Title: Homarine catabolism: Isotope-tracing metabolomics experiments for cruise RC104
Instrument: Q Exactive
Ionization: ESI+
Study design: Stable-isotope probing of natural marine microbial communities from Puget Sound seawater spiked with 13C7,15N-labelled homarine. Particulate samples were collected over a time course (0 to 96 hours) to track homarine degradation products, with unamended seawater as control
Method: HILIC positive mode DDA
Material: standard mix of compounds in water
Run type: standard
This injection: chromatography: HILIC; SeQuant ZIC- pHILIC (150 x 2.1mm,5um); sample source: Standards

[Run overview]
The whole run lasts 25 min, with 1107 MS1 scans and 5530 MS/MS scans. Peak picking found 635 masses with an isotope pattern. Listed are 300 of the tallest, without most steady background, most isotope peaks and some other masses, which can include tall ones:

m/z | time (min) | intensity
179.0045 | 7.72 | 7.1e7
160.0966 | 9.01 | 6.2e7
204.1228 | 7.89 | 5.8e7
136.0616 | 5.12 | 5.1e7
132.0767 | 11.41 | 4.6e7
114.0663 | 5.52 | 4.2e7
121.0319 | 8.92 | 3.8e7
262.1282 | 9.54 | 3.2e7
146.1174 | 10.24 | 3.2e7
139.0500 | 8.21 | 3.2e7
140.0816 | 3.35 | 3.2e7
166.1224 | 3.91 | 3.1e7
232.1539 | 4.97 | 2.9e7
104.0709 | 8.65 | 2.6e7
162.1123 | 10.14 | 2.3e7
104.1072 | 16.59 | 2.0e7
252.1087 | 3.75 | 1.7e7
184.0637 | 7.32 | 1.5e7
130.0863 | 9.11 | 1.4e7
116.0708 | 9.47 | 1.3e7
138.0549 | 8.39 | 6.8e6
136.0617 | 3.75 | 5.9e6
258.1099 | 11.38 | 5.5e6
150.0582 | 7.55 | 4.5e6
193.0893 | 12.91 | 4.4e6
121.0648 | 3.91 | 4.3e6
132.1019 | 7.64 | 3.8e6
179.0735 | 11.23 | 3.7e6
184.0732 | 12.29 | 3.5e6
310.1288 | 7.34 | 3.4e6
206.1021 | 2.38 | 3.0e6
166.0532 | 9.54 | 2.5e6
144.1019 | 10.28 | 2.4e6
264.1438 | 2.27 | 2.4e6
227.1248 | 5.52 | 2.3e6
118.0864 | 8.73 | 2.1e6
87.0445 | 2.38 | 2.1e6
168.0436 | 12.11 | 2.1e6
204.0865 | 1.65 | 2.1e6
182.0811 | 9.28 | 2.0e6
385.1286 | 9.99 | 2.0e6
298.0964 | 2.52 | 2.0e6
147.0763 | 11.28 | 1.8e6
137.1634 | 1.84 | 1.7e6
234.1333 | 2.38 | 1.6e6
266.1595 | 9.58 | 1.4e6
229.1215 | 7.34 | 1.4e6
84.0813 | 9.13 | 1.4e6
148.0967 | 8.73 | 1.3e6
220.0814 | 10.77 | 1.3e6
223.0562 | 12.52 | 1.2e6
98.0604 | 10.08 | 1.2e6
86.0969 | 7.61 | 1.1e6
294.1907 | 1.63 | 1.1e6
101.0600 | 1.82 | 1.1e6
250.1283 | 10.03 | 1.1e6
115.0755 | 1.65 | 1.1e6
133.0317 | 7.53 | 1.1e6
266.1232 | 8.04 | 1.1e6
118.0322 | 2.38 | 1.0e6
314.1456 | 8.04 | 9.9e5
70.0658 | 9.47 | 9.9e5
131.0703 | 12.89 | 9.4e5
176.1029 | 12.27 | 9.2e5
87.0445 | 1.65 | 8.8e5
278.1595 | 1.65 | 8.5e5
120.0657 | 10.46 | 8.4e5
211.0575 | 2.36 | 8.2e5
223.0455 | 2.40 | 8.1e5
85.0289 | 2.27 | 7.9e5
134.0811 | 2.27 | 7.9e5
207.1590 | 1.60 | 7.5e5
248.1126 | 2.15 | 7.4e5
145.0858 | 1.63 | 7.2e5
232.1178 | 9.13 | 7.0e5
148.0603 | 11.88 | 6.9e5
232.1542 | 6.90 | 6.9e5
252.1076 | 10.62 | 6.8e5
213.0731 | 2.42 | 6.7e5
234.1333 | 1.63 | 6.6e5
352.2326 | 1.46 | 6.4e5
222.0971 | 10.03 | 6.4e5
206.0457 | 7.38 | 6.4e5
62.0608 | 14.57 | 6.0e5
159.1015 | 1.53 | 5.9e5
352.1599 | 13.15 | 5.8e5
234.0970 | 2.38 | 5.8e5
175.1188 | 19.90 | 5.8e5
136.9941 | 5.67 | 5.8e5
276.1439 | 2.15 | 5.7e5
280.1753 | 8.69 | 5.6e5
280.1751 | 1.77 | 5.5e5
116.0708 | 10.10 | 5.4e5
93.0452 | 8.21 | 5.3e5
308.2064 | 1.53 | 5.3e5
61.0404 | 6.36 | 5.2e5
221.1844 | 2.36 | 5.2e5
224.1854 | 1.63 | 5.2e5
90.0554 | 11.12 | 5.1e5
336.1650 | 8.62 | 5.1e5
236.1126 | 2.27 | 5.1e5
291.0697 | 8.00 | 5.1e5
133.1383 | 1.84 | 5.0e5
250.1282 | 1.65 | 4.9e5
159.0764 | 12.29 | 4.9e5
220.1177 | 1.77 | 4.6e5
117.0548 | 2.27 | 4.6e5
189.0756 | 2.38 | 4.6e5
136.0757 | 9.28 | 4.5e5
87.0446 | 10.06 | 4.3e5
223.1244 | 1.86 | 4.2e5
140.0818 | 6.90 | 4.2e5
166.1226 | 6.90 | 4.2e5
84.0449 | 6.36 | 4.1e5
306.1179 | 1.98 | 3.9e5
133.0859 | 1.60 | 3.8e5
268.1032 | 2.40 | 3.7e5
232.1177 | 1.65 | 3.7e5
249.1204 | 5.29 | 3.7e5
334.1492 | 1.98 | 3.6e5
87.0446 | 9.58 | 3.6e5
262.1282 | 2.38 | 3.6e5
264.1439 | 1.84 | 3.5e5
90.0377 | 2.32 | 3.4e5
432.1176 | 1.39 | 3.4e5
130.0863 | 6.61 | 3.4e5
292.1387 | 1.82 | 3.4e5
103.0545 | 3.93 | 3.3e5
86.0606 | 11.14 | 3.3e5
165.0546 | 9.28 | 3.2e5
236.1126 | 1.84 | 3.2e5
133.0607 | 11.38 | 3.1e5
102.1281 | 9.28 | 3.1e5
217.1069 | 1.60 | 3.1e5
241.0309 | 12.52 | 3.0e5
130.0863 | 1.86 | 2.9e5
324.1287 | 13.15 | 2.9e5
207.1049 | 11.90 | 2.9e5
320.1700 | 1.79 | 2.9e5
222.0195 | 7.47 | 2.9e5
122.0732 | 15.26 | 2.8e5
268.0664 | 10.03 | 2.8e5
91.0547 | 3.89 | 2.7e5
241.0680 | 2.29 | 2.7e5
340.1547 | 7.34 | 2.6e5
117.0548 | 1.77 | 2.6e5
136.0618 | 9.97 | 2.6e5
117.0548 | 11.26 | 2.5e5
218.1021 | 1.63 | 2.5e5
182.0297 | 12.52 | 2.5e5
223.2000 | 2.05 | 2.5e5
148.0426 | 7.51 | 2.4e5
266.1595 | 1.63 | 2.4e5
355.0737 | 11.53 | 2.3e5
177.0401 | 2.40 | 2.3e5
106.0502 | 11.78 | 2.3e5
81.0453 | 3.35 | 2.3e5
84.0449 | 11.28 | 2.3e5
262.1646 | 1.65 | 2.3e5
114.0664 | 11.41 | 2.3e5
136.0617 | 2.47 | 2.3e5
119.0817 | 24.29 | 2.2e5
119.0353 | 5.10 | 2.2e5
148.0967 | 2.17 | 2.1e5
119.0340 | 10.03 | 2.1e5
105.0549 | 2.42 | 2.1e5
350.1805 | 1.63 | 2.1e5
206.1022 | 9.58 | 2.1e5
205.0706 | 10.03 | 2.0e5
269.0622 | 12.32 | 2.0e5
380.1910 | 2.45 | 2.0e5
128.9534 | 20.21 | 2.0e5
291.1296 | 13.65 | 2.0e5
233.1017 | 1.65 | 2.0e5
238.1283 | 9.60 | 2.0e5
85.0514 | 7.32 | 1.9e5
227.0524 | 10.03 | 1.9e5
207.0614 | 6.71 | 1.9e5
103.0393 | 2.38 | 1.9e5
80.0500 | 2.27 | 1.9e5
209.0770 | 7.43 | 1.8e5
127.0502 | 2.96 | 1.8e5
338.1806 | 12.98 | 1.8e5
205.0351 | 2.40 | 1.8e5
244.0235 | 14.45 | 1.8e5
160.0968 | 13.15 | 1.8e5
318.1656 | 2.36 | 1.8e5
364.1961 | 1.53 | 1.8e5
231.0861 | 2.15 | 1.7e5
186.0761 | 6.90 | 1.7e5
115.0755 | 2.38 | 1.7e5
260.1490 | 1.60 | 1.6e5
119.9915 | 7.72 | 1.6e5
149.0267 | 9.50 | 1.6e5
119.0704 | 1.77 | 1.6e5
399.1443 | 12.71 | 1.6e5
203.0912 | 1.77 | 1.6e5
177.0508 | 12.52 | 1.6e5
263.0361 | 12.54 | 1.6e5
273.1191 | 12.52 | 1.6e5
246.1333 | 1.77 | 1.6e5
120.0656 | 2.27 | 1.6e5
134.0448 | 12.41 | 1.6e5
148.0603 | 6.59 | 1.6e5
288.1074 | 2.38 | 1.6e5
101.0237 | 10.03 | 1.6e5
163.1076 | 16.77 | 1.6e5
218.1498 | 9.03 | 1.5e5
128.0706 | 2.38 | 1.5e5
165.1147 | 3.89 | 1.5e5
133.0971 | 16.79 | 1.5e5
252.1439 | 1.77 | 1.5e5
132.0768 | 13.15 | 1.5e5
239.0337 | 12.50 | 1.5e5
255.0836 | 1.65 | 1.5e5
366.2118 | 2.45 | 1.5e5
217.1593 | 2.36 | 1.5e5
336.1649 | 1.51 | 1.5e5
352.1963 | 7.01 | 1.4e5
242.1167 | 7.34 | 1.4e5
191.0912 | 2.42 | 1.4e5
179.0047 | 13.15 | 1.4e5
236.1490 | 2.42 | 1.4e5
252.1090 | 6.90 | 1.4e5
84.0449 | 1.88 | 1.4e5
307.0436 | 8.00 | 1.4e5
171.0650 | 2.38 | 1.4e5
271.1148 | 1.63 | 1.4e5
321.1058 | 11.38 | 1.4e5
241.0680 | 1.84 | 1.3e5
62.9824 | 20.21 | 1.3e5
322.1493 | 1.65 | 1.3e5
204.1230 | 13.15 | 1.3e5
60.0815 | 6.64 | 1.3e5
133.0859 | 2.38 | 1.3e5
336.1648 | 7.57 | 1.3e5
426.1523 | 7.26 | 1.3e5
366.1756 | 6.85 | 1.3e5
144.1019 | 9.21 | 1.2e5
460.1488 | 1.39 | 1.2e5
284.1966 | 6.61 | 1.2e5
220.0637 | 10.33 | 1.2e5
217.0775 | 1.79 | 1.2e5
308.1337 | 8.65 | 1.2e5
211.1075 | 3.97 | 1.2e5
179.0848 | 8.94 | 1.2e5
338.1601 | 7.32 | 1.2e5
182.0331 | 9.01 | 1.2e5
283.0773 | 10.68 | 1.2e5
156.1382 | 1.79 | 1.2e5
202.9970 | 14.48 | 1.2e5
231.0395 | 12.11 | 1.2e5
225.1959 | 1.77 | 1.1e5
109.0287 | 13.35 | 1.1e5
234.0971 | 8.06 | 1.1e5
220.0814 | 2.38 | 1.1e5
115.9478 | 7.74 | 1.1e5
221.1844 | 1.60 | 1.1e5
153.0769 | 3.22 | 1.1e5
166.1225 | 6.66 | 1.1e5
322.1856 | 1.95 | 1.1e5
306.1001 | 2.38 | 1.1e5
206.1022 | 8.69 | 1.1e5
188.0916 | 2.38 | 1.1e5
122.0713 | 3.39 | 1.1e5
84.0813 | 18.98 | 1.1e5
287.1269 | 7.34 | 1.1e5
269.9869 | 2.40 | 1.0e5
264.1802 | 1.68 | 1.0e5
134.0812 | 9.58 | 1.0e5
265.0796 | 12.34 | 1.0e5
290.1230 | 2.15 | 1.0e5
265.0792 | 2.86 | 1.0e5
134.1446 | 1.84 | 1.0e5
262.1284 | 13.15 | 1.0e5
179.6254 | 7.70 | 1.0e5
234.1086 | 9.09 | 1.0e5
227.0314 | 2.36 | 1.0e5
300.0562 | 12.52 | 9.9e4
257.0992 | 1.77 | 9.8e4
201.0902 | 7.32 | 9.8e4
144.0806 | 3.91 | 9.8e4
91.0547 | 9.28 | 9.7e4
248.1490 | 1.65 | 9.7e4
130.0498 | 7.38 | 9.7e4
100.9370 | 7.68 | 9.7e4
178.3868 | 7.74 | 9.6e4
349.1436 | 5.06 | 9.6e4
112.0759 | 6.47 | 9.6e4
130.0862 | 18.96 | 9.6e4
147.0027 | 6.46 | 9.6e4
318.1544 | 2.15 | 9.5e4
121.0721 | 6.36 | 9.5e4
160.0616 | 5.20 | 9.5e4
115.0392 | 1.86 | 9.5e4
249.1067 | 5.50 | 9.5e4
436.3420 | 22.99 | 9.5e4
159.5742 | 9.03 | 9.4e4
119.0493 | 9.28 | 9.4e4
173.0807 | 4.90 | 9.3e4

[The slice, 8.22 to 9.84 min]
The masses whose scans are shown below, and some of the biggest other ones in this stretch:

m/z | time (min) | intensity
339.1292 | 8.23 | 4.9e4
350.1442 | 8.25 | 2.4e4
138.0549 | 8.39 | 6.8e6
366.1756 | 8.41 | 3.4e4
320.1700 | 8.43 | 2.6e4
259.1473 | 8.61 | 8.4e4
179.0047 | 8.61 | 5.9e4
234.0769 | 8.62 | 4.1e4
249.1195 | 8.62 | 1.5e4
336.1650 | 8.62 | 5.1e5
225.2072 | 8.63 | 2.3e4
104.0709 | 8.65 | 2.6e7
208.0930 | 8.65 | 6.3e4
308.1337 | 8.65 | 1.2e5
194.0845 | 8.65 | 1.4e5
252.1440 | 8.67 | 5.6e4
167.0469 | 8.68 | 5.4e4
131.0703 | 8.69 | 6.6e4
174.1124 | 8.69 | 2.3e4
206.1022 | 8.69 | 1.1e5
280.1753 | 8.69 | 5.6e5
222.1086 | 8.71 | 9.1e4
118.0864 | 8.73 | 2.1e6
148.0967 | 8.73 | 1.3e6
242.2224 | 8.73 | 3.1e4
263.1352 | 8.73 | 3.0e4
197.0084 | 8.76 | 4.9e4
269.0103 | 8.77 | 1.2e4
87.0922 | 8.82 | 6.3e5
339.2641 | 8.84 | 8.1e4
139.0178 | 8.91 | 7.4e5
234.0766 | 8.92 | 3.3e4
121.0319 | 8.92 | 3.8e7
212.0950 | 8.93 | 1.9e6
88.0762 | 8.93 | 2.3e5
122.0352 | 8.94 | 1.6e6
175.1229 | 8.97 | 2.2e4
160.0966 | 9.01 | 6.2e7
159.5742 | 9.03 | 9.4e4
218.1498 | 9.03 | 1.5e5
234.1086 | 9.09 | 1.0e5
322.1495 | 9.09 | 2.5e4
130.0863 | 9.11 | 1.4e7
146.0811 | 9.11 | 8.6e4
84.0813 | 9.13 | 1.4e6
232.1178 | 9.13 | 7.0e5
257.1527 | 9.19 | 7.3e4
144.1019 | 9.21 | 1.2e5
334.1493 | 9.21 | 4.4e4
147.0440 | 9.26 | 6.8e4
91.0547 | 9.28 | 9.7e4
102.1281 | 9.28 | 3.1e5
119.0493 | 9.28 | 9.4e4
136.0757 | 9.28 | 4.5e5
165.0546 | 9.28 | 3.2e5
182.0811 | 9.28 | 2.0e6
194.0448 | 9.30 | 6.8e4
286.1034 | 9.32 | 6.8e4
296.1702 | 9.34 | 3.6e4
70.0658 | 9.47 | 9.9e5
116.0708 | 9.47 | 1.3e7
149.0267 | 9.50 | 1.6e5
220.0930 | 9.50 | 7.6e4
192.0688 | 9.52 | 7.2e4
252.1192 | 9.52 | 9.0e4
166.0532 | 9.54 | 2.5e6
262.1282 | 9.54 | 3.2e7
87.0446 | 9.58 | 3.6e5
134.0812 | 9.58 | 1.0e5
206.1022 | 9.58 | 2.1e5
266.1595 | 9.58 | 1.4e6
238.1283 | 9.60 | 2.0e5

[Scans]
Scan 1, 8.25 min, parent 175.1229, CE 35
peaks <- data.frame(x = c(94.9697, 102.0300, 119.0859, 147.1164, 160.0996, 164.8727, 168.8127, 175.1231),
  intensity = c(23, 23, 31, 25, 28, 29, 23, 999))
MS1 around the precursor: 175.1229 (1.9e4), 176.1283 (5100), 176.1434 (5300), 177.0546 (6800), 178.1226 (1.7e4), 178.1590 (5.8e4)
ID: Ion formula probably C11H15N2+.

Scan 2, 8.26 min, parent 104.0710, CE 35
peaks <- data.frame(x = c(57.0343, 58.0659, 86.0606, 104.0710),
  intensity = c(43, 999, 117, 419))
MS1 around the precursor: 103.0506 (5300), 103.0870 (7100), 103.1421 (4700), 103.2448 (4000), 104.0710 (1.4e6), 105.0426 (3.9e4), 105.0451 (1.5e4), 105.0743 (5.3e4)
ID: Tentatively 3-aminoisobutanoic acid, CC(CN)C(=O)O or a related isomer (C4H9NO2, [M+H]+).
Ranked candidates for C4H9NO2 [M+H]+:
  3-aminoisobutanoic acid, CC(CN)C(=O)O (0.35)
  none of these (0.65)
Peak formulas, by exact mass:
  57.0343: C3H5O+
  58.0659: C3H8N+
  86.0606: C4H8NO+
  104.0710: C4H10NO2+ (precursor)

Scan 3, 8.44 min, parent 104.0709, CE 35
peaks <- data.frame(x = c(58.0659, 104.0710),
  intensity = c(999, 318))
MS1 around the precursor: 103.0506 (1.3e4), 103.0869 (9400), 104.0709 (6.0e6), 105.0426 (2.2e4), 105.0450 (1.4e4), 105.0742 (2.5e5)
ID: Ion C4H10NO2+, likely [M+H]+ of C4H9NO2; structure open.
Ranked candidates for C4H9NO2 [M+H]+:
  2-aminobutyric acid, CCC(N)C(=O)O (0.08)
  3-aminoisobutanoic acid, CC(CN)C(=O)O (0.05)
  N-Methyl-alanine, CNC(C)C(=O)O (0.04)
  none of these (0.83)
Peak formulas, by exact mass:
  58.0659: C3H8N+
  104.0710: C4H10NO2+ (precursor)

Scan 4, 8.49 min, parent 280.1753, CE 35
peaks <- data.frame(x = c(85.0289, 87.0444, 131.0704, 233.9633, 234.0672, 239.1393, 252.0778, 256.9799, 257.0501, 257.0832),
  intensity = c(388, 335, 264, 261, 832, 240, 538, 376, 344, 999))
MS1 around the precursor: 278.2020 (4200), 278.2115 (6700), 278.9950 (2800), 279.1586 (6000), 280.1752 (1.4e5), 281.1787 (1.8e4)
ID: Low-mass fragments fit 131.0704 C6H11O3+, 87.0444 C4H7O2+.

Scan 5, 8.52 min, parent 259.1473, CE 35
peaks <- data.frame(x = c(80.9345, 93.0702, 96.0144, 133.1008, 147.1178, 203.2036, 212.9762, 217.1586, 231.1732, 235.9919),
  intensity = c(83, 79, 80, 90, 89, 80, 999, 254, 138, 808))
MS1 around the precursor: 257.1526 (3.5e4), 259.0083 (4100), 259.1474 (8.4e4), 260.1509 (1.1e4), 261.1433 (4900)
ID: Low-mass fragments fit 93.0702 C7H9+.

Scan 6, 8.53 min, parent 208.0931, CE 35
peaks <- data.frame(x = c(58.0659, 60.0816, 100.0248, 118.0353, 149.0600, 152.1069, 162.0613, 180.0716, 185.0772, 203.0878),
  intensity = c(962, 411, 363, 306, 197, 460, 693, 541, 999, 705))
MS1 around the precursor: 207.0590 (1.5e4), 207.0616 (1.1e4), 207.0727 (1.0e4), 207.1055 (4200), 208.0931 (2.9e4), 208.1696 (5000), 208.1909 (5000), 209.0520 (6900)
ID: No annotation.

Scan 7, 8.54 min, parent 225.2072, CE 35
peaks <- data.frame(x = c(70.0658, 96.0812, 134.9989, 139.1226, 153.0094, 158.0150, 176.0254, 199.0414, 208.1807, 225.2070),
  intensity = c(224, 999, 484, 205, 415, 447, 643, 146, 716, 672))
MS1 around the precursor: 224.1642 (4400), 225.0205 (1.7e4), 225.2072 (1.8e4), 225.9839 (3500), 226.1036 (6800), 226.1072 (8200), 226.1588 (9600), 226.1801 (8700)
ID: Ion C12H25N4+, likely [M+H]+ of C12H24N4; structure open.
Ranked candidates for C12H24N4 [M+H]+:
  CC1CC2NC(C)NC3NC(C)CC(N1)C23 (0.24)
  5,12-dimethyl-1,4,8,11-tetrazacyclotetradeca-4,11-diene, CC1=NCCNCCC(C)=NCCNCC1 (0.15)
  CC1CC2NC(C)CC3NC(C)CC(N1)N32 (0.06)
  none of these (0.55)
Peak formulas, by exact mass:
  70.0658: C4H8N+
  96.0812: C6H10N+
  139.1226: C8H15N2+
  208.1807: C12H22N3+
  225.2070: C12H25N4+ (precursor)

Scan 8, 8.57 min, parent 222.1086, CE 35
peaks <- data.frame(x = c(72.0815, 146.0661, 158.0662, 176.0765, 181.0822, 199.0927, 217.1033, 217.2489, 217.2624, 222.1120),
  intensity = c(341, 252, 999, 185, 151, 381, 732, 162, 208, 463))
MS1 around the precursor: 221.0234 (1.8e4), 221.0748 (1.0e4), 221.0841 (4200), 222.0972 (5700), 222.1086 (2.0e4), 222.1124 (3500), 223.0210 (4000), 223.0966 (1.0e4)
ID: Not annotated.

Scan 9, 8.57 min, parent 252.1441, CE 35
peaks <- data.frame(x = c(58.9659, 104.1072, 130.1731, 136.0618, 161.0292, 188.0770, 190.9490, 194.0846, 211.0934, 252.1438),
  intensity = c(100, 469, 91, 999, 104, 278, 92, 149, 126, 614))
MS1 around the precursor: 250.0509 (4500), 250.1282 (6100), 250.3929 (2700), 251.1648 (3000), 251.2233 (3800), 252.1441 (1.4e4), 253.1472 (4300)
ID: Low-mass fragments fit 136.0618 C5H6N5+, 104.1072 C5H14NO+.

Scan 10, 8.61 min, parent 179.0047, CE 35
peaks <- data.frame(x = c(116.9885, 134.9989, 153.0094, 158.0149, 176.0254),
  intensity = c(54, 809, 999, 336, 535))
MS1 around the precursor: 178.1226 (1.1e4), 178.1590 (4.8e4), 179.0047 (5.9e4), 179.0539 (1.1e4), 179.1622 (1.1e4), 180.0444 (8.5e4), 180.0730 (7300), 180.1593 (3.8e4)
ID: Likely calcium adduct ion: CaC10H5N+.

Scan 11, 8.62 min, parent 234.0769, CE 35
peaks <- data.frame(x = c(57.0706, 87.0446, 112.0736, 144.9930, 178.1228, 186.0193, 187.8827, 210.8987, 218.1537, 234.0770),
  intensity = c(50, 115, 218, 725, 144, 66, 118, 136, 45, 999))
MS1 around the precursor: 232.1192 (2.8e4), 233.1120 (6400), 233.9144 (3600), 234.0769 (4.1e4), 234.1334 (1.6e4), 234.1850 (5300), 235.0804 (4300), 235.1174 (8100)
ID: Tentatively C[N+](C)(CCO)CCCS(=O)(=O)[O-] (C7H17NO4S, [M+Na]+).
Ranked candidates for C7H17NO4S [M+Na]+:
  C[N+](C)(CCO)CCCS(=O)(=O)[O-] (0.53)
  none of these (0.47)
Peak formulas, by exact mass:
  57.0706: C4H9+
  87.0446: C4H7O2+
  112.0736: C4H11NNaO+
  144.9930: C3H6NaO3S+
  234.0770: C7H17NNaO4S+ (precursor)

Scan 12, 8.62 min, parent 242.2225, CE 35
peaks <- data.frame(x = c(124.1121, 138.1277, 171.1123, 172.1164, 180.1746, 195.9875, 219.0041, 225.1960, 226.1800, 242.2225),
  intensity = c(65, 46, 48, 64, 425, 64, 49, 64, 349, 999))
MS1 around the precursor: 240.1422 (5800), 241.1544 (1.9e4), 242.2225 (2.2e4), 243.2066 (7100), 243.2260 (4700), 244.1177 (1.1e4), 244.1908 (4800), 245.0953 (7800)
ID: Mass differences fit NH3 to 225.1960. Low-mass fragments fit 138.1277 C9H16N+, 124.1121 C8H14N+.

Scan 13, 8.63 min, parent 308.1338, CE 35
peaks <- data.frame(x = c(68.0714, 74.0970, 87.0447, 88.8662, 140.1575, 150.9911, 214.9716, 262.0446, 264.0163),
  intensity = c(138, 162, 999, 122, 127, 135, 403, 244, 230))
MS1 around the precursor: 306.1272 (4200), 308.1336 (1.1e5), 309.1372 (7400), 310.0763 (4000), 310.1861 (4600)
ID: Ion formula probably C12H22NO8+.
Peak formulas, by exact mass:
  74.0970: C4H12N+
  87.0447: C4H7O2+

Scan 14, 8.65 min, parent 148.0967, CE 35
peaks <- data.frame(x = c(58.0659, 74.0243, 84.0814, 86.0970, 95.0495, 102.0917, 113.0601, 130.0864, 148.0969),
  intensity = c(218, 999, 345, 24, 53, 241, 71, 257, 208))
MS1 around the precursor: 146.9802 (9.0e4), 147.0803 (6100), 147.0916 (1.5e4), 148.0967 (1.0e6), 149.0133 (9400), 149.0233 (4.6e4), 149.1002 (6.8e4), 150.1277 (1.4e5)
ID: C6H13NO3, seen as [M+H]+. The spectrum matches Hydroxyisoleucine, NC(C(=O)O)C(C)C(C)O (MSI level 2).
Peak formulas, by exact mass:
  58.0659: C3H8N+
  74.0243: C2H4NO2+
  84.0814: C5H10N+
  86.0970: C5H12N+ leucine/isoleucine immonium
  95.0495: C6H7O+
  102.0917: C5H12NO+
  113.0601: C6H9O2+
  130.0864: C6H12NO2+
  148.0969: C6H14NO3+ (precursor)

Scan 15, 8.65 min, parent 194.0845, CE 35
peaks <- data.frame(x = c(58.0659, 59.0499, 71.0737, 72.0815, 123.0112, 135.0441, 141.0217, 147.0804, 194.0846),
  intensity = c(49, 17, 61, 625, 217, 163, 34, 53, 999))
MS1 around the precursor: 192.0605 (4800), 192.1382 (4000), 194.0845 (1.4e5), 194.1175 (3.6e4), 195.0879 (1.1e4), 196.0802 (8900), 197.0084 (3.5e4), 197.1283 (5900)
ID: Ion formula probably C7H16NO3S+.
Peak formulas, by exact mass:
  58.0659: C3H8N+
  72.0815: C4H10N+
  123.0112: C3H7O3S+
  194.0846: C7H16NO3S+ (precursor)

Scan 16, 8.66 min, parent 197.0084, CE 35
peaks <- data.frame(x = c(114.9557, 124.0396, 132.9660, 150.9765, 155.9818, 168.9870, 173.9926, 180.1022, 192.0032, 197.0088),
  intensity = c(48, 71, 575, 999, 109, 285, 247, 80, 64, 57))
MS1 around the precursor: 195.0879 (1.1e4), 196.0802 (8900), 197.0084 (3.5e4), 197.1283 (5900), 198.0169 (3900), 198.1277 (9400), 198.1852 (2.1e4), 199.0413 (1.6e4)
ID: Likely inorganic or metal-containing ion.

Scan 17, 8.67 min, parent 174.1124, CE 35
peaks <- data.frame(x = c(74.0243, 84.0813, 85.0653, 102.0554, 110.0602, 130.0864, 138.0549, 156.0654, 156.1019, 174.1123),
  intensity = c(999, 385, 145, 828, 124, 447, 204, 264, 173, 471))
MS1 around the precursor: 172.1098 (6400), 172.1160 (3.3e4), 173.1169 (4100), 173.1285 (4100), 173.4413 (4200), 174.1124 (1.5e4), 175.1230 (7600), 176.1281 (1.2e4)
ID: Ion C8H16NO3+, likely [M+H]+ of C8H15NO3; structure open.
Ranked candidates for C8H15NO3 [M+H]+:
  CC(O)C(NC1CCC1)C(=O)O (in silico) (0.12)
  C4:0 N-Acyl GABA, CCCC(=O)NCCCC(=O)O (in silico) (0.04)
  CC(=O)CC(C)NC(C)C(=O)O (0.03)
  none of these (0.81)
Peak formulas, by exact mass:
  74.0243: C2H4NO2+
  84.0813: C5H10N+
  85.0653: C5H9O+
  102.0554: C4H8NO2+
  110.0602: C6H8NO+
  130.0864: C6H12NO2+
  156.1019: C8H14NO2+
  174.1123: C8H16NO3+ (precursor)

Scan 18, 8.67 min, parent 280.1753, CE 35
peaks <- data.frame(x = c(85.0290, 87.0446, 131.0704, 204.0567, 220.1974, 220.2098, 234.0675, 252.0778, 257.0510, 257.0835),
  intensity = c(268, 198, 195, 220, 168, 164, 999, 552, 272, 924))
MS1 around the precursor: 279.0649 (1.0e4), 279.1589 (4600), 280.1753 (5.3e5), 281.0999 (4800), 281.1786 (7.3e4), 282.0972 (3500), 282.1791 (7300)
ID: Low-mass fragments fit 131.0704 C6H11O3+, 87.0446 C4H7O2+.

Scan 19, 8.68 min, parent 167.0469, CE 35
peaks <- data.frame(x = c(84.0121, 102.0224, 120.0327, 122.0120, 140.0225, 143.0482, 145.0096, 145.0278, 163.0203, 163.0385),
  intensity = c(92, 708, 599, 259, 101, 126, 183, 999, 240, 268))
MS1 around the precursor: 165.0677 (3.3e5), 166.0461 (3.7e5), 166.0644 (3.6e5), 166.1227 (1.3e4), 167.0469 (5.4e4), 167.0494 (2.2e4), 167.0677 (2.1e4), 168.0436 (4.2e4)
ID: Ion formula probably C7H12KO2+. Another ion of the same compound would help confirm this. Some main peaks are unassigned, so the spectrum may be mixed.

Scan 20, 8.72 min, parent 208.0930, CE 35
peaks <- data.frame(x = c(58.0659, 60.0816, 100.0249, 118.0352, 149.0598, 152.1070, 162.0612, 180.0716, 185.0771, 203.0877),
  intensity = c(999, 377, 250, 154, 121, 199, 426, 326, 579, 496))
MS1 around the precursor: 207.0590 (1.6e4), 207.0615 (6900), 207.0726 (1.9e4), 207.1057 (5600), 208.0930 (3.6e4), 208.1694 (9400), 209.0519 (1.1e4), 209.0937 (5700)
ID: Low-mass fragments fit 152.1070 C9H14NO+.

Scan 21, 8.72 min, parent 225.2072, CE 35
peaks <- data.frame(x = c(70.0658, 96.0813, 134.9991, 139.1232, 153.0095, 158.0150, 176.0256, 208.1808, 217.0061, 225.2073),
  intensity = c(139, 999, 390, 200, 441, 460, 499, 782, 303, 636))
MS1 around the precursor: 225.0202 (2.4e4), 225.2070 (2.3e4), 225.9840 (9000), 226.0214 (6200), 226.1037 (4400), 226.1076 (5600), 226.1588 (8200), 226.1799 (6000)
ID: Ion formula C12H25N4+; adduct and structure open. A better scan would help confirm this. The spectrum may be mixed.

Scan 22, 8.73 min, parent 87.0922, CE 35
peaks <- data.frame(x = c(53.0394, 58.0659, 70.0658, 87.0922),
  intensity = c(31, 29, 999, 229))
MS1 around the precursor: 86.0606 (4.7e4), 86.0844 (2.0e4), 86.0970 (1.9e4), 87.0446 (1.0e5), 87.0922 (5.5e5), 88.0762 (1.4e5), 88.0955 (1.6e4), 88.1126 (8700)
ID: Ion C4H11N2+, likely [M+H]+ of C4H10N2; structure open.
Ranked candidates for C4H10N2 [M+H]+:
  2-methylprop-1-ene-1,1-diamine, CC(C)=C(N)N (0.11)
  1-imino-2-methylpropan-2-amine, CC(C)(N)C=N (0.04)
  but-3-ene-1,1-diamine, C=CCC(N)N (0.04)
  2-(methylideneamino)propan-2-amine, C=NC(C)(C)N (0.04)
  pyrrolidin-3-amine, NC1CCNC1 (0.03)
  none of these (0.74)
Peak formulas, by exact mass:
  70.0658: C4H8N+
  87.0922: C4H11N2+ (precursor)

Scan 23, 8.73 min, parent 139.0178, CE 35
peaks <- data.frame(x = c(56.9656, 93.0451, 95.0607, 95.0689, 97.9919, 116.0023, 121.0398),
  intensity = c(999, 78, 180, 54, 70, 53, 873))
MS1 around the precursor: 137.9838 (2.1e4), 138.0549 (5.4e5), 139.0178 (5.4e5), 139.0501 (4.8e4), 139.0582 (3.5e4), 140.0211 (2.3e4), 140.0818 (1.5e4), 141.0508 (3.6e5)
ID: Likely calcium adduct ion: CaC4H7N2O+. A better scan would help confirm this.

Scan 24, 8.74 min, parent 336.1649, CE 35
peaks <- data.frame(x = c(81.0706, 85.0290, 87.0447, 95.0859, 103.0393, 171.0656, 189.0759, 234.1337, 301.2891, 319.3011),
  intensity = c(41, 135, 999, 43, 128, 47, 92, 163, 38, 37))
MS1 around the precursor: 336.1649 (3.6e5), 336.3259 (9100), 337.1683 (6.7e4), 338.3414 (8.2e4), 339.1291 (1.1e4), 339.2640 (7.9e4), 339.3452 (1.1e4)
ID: Ion formula C14H26NO8+; adduct and structure open.
Peak formulas, by exact mass:
  81.0706: C6H9+
  85.0290: C4H5O2+
  87.0447: C4H7O2+
  95.0859: C7H11+
  103.0393: C4H7O3+
  171.0656: C8H11O4+
  189.0759: C8H13O5+
  234.1337: C10H20NO5+

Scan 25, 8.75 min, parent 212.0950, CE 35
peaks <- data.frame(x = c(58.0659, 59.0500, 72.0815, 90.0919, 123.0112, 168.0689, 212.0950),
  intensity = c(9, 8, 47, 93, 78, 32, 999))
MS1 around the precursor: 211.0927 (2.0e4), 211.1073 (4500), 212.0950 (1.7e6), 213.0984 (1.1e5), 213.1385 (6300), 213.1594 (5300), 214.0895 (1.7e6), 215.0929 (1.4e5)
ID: Ion formula C7H18NO4S+; adduct and structure open. Likely class: Organic sulfonic acids and derivatives.
Peak formulas, by exact mass:
  58.0659: C3H8N+
  59.0500: C3H7O+
  72.0815: C4H10N+
  90.0919: C4H12NO+
  123.0112: C3H7O3S+
  168.0689: C5H14NO3S+
  212.0950: C7H18NO4S+ (precursor)

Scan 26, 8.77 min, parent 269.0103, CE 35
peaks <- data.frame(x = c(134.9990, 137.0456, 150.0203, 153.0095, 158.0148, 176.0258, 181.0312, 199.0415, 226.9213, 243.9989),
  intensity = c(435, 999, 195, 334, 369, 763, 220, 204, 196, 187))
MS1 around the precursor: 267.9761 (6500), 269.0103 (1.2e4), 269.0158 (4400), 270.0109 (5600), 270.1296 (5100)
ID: Likely metal adduct ion.

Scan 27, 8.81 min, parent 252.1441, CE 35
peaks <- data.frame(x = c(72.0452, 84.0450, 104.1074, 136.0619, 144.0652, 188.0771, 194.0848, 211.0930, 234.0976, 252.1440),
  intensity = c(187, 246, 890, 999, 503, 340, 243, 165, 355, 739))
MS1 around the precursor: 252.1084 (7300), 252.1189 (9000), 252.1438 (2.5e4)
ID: Ion formula probably C10H22NO6+. The call may need more than this one scan.

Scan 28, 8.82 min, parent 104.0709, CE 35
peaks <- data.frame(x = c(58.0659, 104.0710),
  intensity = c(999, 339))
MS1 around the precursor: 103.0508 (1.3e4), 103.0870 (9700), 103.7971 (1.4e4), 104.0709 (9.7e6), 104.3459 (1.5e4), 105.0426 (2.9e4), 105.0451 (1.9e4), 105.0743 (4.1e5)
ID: Ion C4H10NO2+, likely [M+H]+ of C4H9NO2; structure open. A better scan would help confirm this.
Ranked candidates for C4H9NO2 [M+H]+:
  2-aminobutyric acid, CCC(N)C(=O)O (0.07)
  3-aminoisobutanoic acid, CC(CN)C(=O)O (0.05)
  N-Methyl-alanine, CNC(C)C(=O)O (0.03)
  none of these (0.85)
Peak formulas, by exact mass:
  58.0659: C3H8N+
  104.0710: C4H10NO2+ (precursor)

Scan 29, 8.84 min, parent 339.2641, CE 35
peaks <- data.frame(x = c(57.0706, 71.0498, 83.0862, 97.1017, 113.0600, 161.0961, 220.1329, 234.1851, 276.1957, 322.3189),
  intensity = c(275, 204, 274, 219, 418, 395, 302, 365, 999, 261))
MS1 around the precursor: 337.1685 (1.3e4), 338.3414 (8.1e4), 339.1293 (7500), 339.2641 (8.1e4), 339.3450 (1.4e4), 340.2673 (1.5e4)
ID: Low-mass fragments fit 161.0961 C11H13O+, 113.0600 C6H9O2+, 97.1017 C7H13+, 83.0862 C6H11+, 71.0498 C4H7O+.

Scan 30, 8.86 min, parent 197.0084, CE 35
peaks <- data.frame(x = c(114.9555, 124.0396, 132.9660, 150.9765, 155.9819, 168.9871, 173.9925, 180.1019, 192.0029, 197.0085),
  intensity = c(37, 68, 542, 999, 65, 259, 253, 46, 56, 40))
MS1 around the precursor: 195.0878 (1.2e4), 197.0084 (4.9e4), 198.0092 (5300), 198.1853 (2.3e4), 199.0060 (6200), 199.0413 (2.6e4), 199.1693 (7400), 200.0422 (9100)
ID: Likely inorganic or metal-containing ion.

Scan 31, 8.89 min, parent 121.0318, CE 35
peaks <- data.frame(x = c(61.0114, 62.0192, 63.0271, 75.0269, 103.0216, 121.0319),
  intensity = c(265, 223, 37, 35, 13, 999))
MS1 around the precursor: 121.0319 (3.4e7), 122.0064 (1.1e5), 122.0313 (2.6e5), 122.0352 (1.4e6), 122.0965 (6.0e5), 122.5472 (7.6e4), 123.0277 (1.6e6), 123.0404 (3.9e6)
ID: Ion C4H9O2S+, likely [M+H]+ of C4H8O2S; structure open.
Peak formulas, by exact mass:
  61.0114: C2H5S+
  63.0271: C2H7S+
  75.0269: C3H7S+
  103.0216: C4H7OS+
  121.0319: C4H9O2S+ (precursor)

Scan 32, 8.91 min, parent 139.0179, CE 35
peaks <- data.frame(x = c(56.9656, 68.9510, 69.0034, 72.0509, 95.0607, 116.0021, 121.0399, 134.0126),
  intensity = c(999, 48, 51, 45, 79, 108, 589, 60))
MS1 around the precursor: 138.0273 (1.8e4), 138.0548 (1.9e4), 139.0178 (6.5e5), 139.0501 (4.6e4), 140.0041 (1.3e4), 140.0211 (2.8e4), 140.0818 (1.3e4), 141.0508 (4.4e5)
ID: Likely calcium adduct ion: CaC4H7N2O+.

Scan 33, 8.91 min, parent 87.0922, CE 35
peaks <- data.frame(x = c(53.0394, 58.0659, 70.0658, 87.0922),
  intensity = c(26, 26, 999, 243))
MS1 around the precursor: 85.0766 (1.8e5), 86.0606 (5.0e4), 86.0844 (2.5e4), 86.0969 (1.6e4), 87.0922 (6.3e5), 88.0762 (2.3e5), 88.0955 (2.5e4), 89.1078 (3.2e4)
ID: Ion C4H11N2+, likely [M+H]+ of C4H10N2; structure open.
Ranked candidates for C4H10N2 [M+H]+:
  2-methylprop-1-ene-1,1-diamine, CC(C)=C(N)N (0.11)
  1-imino-2-methylpropan-2-amine, CC(C)(N)C=N (0.04)
  but-3-ene-1,1-diamine, C=CCC(N)N (0.04)
  2-(methylideneamino)propan-2-amine, C=NC(C)(C)N (0.04)
  pyrrolidin-3-amine, NC1CCNC1 (0.03)
  none of these (0.74)
Peak formulas, by exact mass:
  70.0658: C4H8N+
  87.0922: C4H11N2+ (precursor)

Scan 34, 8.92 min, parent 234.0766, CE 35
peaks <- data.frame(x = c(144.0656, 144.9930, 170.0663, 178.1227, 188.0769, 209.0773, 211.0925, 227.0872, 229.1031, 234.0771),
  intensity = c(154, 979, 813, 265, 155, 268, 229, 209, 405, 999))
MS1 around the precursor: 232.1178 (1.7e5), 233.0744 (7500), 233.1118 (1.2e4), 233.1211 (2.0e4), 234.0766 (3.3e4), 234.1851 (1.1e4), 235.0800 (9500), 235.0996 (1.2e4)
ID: Unknown.

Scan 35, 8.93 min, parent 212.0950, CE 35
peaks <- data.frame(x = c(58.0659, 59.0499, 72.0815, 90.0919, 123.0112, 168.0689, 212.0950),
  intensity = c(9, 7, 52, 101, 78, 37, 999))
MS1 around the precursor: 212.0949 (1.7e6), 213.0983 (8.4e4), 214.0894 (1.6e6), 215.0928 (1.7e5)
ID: Ion formula C7H18NO4S+; adduct and structure open.
Peak formulas, by exact mass:
  58.0659: C3H8N+
  59.0499: C3H7O+
  72.0815: C4H10N+
  90.0919: C4H12NO+
  123.0112: C3H7O3S+
  168.0689: C5H14NO3S+
  212.0950: C7H18NO4S+ (precursor)

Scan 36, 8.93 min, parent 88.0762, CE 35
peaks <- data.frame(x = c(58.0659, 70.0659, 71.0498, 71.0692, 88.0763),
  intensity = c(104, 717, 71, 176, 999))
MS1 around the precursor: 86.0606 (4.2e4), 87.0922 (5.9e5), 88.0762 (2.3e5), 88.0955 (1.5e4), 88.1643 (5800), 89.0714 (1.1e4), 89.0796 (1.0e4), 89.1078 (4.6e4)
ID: Ion C4H10NO+, likely [M+H]+ of C4H9NO; structure open.
Ranked candidates for C4H9NO [M+H]+:
  2-methylazetidin-2-ol, CC1(O)CCN1 (0.04)
  3-aminobut-3-en-2-ol, C=C(N)C(C)O (0.04)
  1-imino-2-methylpropan-2-ol, CC(C)(O)C=N (0.03)
  none of these (0.89)
Peak formulas, by exact mass:
  58.0659: C3H8N+
  70.0659: C4H8N+
  71.0498: C4H7O+
  88.0763: C4H10NO+ (precursor)

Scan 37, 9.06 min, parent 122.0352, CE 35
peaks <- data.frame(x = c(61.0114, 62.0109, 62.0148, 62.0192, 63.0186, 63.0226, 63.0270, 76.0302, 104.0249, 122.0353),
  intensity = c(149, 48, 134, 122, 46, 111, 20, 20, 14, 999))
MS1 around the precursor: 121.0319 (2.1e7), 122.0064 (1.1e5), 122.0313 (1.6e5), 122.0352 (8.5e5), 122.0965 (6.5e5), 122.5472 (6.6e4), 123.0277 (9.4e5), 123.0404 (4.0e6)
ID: Ion formula C4H9O2S+; adduct and structure open. What was isolated is the M+1 isotope of that ion. The spectrum may be mixed.

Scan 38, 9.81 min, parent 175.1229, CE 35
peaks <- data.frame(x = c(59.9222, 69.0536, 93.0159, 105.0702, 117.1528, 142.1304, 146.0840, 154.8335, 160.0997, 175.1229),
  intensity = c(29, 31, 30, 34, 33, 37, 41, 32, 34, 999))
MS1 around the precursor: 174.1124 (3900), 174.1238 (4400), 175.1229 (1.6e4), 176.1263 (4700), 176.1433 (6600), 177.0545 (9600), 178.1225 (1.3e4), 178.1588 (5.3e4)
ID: Ion formula probably C11H15N2+.

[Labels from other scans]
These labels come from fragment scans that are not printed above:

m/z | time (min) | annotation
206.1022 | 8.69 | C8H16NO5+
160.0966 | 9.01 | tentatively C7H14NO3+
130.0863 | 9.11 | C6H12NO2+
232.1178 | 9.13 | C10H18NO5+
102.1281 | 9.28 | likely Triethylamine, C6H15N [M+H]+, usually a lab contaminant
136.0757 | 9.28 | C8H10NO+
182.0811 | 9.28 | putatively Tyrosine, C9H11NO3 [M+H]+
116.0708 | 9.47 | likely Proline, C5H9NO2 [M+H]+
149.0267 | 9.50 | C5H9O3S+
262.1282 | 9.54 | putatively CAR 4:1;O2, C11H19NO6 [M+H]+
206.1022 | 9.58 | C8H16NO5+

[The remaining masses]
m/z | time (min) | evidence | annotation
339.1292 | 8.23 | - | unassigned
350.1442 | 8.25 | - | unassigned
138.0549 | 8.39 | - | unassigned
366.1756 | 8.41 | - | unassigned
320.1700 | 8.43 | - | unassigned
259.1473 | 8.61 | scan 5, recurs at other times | unassigned (perhaps background, or a peak's tail)
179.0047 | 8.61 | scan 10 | probably a calcium adduct ion
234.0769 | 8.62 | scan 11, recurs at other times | tentatively C[N+](C)(CCO)CCCS(=O)(=O)[O-], C7H17NO4S [M+Na]+, usually a lab contaminant (perhaps background, or a peak's tail)
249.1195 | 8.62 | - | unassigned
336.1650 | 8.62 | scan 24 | C14H26NO8+
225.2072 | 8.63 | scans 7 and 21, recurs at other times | probably C12H24N4 [M+H]+ (perhaps background, or a peak's tail)
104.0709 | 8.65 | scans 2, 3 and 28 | tentatively 3-aminoisobutanoic acid or an isomer, C4H9NO2 [M+H]+
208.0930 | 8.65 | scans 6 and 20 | unassigned
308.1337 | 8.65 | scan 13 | tentatively C12H22NO8+
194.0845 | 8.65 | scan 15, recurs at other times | tentatively C7H16NO3S+ (perhaps background, or a peak's tail)
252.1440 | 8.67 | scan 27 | tentatively C10H22NO6+
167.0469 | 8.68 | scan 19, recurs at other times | tentatively C7H12KO2+ (the spectrum may be mixed) (perhaps background, or a peak's tail)
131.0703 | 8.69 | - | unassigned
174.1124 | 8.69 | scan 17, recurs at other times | probably C8H15NO3 [M+H]+ (perhaps background, or a peak's tail)
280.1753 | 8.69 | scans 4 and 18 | unassigned
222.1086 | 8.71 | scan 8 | unassigned
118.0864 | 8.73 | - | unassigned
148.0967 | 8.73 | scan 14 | putatively Hydroxyisoleucine, C6H13NO3 [M+H]+
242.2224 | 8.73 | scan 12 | unassigned
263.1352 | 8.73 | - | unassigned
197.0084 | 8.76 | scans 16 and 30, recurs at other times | probably an inorganic or metal-containing ion (perhaps background, or a peak's tail)
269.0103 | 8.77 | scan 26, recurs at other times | probably a metal adduct ion (perhaps background, or a peak's tail)
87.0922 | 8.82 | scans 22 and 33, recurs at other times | probably C4H10N2 [M+H]+ (perhaps background, or a peak's tail)
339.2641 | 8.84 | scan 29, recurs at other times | unassigned (perhaps background, or a peak's tail)
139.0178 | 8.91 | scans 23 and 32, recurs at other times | probably a calcium adduct ion (perhaps background, or a peak's tail)
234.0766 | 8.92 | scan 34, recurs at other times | unassigned (perhaps background, or a peak's tail)
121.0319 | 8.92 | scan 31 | probably C4H8O2S [M+H]+
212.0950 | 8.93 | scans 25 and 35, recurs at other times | C7H18NO4S+ (perhaps background, or a peak's tail)
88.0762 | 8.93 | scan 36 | probably C4H9NO [M+H]+
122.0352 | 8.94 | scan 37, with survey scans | probably an isotope peak of 121.0319
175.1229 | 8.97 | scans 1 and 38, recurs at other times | tentatively C11H15N2+ (perhaps background, or a peak's tail)
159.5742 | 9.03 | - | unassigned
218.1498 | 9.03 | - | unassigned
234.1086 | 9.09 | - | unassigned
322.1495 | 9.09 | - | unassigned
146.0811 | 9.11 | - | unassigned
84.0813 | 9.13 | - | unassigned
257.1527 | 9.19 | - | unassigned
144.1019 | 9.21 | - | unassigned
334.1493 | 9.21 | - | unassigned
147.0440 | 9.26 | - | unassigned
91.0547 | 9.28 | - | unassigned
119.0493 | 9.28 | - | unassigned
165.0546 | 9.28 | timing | probably [M+H-NH3]+ of the molecule that gives 182.0811 (putatively Tyrosine)
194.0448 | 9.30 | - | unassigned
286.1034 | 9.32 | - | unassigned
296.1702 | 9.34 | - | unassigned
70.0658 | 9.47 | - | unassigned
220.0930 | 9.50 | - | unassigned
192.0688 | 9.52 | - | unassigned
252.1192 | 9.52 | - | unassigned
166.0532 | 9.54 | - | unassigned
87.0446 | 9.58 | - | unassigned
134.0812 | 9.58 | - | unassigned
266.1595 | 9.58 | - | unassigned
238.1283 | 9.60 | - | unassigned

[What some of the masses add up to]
- At 9.28 min, 2 masses probably come from one molecule, putatively Tyrosine (C9H11NO3): 182.0811 [M+H]+ and 165.0546 [M+H-NH3]+.